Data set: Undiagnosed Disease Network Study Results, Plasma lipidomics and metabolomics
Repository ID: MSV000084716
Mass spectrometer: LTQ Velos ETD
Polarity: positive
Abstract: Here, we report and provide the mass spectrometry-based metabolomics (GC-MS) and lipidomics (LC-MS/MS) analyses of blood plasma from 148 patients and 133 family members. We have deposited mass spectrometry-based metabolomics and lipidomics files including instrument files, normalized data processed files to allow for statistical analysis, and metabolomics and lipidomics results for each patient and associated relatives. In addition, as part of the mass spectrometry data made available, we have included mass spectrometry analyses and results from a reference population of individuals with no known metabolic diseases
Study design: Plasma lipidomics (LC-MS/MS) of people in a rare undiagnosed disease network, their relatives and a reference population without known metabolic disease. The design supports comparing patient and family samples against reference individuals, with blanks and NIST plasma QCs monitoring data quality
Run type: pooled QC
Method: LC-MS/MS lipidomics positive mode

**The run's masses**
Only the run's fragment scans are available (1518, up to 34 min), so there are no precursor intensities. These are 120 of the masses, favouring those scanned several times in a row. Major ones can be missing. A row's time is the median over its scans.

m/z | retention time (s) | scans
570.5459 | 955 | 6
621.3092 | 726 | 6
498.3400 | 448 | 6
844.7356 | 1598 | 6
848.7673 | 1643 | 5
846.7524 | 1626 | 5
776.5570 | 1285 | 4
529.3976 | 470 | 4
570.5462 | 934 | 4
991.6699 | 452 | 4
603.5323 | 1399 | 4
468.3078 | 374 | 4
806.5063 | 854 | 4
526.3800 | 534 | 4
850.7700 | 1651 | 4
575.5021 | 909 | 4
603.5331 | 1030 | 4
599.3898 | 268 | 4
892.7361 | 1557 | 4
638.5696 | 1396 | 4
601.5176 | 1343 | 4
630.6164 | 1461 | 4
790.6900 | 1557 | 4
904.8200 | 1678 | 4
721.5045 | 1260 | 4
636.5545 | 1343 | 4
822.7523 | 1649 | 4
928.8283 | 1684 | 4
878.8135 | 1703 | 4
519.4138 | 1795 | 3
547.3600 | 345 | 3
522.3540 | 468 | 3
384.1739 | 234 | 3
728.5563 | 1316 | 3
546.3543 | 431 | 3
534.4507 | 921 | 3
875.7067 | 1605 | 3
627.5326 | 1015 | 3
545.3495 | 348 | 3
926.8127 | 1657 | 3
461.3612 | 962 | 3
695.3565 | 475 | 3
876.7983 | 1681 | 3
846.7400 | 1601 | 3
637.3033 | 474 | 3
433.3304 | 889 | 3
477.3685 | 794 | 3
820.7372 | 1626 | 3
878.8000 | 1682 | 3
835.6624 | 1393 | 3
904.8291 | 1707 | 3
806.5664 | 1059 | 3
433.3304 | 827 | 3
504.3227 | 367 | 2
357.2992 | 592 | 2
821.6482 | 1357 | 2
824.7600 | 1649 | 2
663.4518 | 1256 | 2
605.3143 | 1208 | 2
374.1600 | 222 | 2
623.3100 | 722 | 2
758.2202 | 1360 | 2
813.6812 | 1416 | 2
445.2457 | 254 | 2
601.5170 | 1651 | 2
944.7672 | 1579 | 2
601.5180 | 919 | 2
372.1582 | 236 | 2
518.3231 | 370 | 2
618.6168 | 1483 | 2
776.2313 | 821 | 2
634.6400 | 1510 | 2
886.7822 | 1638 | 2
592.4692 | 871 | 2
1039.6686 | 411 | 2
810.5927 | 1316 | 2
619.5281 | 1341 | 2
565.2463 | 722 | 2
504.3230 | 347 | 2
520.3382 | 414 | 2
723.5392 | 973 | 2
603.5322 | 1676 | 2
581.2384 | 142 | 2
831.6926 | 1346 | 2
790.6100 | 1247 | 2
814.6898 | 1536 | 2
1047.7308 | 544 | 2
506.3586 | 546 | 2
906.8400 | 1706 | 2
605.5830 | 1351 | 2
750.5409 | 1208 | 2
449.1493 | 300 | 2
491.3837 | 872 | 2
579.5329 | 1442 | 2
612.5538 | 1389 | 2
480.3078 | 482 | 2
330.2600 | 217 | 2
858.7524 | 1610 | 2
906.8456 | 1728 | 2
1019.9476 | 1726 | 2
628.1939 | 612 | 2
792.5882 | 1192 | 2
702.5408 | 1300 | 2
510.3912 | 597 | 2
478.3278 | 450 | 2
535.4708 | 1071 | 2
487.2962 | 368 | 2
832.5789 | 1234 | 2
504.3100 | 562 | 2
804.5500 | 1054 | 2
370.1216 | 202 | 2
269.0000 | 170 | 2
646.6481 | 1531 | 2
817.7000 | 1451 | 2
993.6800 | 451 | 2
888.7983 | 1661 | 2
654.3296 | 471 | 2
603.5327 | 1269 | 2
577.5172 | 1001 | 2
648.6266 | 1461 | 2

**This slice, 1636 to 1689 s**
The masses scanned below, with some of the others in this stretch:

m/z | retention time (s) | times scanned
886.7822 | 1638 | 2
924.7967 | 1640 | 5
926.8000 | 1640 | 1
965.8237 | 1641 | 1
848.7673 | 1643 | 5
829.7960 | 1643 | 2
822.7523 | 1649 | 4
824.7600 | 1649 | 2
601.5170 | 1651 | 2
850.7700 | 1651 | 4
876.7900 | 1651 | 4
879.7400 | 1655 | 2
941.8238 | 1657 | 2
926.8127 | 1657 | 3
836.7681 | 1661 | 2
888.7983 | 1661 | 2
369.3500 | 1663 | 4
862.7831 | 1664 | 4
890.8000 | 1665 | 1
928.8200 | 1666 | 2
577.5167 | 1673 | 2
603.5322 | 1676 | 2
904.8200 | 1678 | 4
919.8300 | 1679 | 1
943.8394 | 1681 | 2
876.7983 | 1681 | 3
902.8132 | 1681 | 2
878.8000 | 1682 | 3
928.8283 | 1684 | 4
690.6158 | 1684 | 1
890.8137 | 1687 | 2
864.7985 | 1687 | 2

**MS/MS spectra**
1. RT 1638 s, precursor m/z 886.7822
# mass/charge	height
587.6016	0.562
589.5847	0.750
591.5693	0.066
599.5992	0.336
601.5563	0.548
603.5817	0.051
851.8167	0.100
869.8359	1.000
Tentative composition C56H104NO6+.

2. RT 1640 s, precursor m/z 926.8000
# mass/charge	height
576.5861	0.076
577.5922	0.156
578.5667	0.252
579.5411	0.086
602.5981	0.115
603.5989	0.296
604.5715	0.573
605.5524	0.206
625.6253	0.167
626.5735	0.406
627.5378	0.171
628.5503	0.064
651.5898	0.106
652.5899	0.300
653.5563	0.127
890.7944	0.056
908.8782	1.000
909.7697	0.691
Tentative composition C59H106NO6+. The selected precursor is its M+2 isotope peak.

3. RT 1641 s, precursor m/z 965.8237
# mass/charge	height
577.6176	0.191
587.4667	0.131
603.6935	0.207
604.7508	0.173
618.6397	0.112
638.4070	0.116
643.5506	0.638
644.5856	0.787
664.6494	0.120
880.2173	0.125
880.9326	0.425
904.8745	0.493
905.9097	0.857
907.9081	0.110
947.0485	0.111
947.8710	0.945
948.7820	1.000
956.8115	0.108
Tentative composition C61H109N2O6+. Another ion of the same compound would help confirm this.

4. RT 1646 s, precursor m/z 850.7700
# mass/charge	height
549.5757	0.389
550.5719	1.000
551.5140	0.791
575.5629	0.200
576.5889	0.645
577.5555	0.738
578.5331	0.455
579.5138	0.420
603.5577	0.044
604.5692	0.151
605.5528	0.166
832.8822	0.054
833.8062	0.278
Tentative composition C53H102NO6+. The selected precursor is its M+2 isotope peak.

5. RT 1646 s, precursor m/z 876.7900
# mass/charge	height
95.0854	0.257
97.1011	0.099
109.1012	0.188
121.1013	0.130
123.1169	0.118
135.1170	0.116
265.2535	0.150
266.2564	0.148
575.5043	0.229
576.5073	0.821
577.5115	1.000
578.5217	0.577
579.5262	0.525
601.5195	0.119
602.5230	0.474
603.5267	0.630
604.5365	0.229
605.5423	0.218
Tentative composition C55H104NO6+. The selected precursor is its M+2 isotope peak.

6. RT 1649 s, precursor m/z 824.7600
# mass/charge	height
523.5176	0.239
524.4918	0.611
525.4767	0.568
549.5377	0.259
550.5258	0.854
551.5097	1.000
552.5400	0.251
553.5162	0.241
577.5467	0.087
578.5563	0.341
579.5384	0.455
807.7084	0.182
Tentative composition C51H100NO6+. The selected precursor is its M+2 isotope peak.

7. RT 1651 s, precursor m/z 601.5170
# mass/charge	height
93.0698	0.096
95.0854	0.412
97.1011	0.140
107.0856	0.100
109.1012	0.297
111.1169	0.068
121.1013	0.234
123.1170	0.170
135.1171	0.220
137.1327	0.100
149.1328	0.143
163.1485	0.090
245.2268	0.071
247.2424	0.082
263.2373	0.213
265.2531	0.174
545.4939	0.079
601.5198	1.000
Tentative composition C39H69O4+. Estimated probability 0.85.
Annotated peaks: 93.0698 = C7H9+ | 95.0854 = C7H11+ | 97.1011 = C7H13+ | 107.0856 = C8H11+ | 109.1012 = C8H13+ | 111.1169 = C8H15+ | 121.1013 = C9H13+ | 123.1170 = C9H15+ | 135.1171 = C10H15+ | 137.1327 = C10H17+ | 149.1328 = C11H17+ | 163.1485 = C12H19+ | 245.2268 = C18H29+ | 247.2424 = C18H31+ | 263.2373 = C18H31O+ | 265.2531 = C18H33O+ | 545.4939 = C36H65O3+ | 601.5198 = precursor

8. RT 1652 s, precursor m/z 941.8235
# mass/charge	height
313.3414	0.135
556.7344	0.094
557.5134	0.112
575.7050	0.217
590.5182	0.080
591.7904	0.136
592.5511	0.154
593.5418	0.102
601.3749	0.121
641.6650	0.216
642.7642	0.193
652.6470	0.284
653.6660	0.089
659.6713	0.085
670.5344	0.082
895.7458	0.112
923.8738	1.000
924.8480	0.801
Tentative composition C59H109N2O6+. Another ion of the same compound would help confirm this.

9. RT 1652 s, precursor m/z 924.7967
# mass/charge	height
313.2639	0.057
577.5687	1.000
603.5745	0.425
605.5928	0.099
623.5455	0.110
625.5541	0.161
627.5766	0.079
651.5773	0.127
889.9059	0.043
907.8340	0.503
Tentative composition C59H106NO6+. A better scan would help confirm this. Estimated probability 0.78.
Annotated peaks: 577.5687 = C42H73+ | 603.5745 = C43H73N+• | 625.5541 = C42H73O3+

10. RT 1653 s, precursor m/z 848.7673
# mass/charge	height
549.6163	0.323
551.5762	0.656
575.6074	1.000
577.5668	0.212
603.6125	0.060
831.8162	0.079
Tentative composition C53H102NO6+. A better scan would help confirm this.

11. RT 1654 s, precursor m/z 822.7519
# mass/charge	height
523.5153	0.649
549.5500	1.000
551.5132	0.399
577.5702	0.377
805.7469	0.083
Tentative composition C51H100NO6+. A better scan would help confirm this.

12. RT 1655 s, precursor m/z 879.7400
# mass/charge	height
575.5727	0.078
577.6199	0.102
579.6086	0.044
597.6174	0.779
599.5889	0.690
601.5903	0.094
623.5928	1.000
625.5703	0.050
The ion is C55H100NaO6+. A better scan would help confirm this.

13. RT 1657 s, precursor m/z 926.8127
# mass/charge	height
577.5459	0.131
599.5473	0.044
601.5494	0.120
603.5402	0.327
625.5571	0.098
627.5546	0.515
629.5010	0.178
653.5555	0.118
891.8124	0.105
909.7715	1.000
Tentative composition C59H108NO6+. A better scan would help confirm this. Estimated probability 0.81.
Annotated peaks: 625.5571 = C42H73O3+ | 627.5546 = C38H75O6+ | 629.5010 = C39H67NO5+•

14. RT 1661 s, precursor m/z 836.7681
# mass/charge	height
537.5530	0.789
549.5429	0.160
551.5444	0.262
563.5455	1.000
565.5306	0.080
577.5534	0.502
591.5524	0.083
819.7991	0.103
The ion is C52H102NO6+. A better scan would help confirm this.

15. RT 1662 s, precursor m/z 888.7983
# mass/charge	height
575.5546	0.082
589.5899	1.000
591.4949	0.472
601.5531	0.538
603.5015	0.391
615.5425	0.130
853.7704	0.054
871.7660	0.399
Tentative composition C56H106NO6+.
Annotated peaks: 589.5899 = C40H77O2+ | 601.5531 = C40H73O3+

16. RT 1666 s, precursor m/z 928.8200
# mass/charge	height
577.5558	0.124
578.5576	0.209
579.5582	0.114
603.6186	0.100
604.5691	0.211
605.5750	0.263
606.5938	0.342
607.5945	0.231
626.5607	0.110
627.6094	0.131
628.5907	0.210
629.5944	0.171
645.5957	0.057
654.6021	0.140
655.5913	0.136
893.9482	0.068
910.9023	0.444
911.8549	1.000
Tentative composition C59H108NO6+. The selected precursor is its M+2 isotope peak.

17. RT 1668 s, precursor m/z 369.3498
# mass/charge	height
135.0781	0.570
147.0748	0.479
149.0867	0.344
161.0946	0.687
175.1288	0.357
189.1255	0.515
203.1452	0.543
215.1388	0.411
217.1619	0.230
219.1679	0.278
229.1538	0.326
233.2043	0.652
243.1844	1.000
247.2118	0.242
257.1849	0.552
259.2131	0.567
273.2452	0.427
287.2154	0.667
The ion is C27H45+. A better scan would help confirm this. Much of the strong signal is not assigned to this ion.

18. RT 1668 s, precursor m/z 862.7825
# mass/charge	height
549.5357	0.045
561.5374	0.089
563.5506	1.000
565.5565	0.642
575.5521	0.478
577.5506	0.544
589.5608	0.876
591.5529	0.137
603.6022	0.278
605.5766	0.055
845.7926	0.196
The ion is C54H104NO6+. A better scan would help confirm this.

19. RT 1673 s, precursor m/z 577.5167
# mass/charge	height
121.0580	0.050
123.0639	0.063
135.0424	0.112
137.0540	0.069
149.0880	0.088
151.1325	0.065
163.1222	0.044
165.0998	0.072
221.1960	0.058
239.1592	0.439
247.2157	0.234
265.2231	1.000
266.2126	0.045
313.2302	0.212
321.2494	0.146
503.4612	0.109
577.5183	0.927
The ion is C37H69O4+. A better scan would help confirm this. Much of the strong signal is not assigned to this ion.

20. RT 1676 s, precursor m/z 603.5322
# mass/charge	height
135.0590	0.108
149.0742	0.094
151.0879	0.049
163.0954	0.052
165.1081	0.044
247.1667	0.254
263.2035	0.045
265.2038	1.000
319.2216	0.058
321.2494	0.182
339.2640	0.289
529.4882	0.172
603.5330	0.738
The ion is C39H71O4+. A better scan would help confirm this. Much of the strong signal is not assigned to this ion.

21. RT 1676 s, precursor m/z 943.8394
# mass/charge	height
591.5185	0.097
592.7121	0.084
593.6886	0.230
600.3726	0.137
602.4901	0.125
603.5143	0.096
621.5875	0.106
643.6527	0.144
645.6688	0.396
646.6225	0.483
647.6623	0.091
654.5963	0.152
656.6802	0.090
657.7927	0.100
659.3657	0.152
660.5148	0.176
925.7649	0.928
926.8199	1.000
Tentative composition C59H111N2O6+. Another ion of the same compound would help confirm this. Estimated probability 0.84.
Annotated peaks: 602.4901 = C38H66O5+• | 621.5875 = C43H75NO+• | 643.6527 = C43H83N2O+ | 645.6688 = C43H85N2O+ | 654.5963 = C44H78O3+• | 926.8199 = C59H108NO6+

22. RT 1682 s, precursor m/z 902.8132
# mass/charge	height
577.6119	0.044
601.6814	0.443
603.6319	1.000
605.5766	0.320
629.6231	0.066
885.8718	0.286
The ion is C57H108NO6+. Estimated probability 0.98. Class: Glycerolipids. A better scan would help confirm this.
Annotated peaks: 629.6231 = C43H81O2+

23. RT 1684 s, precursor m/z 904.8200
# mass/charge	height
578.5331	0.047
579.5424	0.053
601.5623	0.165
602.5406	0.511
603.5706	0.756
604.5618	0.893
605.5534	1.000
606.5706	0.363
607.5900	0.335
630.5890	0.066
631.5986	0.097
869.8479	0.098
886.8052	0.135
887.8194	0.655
Tentative composition C57H108NO6+. The selected precursor is its M+2 isotope peak.

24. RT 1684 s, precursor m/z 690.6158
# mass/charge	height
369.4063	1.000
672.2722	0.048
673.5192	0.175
Tentative composition C47H80NO2+. A better scan would help confirm this.

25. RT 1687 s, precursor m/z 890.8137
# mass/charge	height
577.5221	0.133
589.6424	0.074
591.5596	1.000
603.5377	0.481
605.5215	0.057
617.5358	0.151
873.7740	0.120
Tentative composition C56H108NO6+. A better scan would help confirm this. Estimated probability 0.76.
Annotated peaks: 577.5221 = C37H69O4+ | 603.5377 = C39H71O4+ | 617.5358 = C39H71NO4+•

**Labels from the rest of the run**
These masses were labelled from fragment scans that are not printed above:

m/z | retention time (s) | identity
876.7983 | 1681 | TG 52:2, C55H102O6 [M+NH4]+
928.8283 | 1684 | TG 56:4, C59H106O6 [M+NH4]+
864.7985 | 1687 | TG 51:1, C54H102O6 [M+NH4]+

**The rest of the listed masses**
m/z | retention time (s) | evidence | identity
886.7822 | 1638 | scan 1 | tentatively C56H104NO6+
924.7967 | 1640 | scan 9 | tentatively C59H106NO6+
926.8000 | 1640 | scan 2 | perhaps an isotope peak of C59H106NO6+
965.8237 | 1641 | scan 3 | tentatively C61H109N2O6+
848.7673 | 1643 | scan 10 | tentatively C53H102NO6+
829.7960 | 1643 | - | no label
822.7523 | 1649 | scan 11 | tentatively C51H100NO6+
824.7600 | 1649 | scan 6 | perhaps an isotope peak of C51H100NO6+
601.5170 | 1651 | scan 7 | tentatively C39H69O4+
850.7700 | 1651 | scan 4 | perhaps an isotope peak of C53H102NO6+
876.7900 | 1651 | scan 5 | perhaps an isotope peak of C55H104NO6+
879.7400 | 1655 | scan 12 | probably C55H100NaO6+
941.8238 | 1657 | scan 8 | tentatively C59H109N2O6+
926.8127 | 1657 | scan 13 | tentatively C59H108NO6+
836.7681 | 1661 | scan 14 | probably C52H102NO6+
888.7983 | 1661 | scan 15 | tentatively C56H106NO6+
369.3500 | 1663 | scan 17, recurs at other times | probably C27H45+ (the spectrum may be mixed) (perhaps background, or a peak's tail)
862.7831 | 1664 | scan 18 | probably C54H104NO6+
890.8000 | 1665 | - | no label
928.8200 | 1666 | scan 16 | perhaps an isotope peak of C59H108NO6+
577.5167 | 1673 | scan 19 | probably C37H69O4+ (the spectrum may be mixed)
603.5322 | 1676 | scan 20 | probably C39H71O4+ (the spectrum may be mixed)
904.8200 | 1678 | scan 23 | perhaps an isotope peak of C57H108NO6+
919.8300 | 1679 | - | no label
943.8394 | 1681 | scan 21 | tentatively C59H111N2O6+
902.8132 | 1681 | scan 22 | probably C57H108NO6+
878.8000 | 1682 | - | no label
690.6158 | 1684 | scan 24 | tentatively C47H80NO2+
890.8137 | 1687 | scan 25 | tentatively C56H108NO6+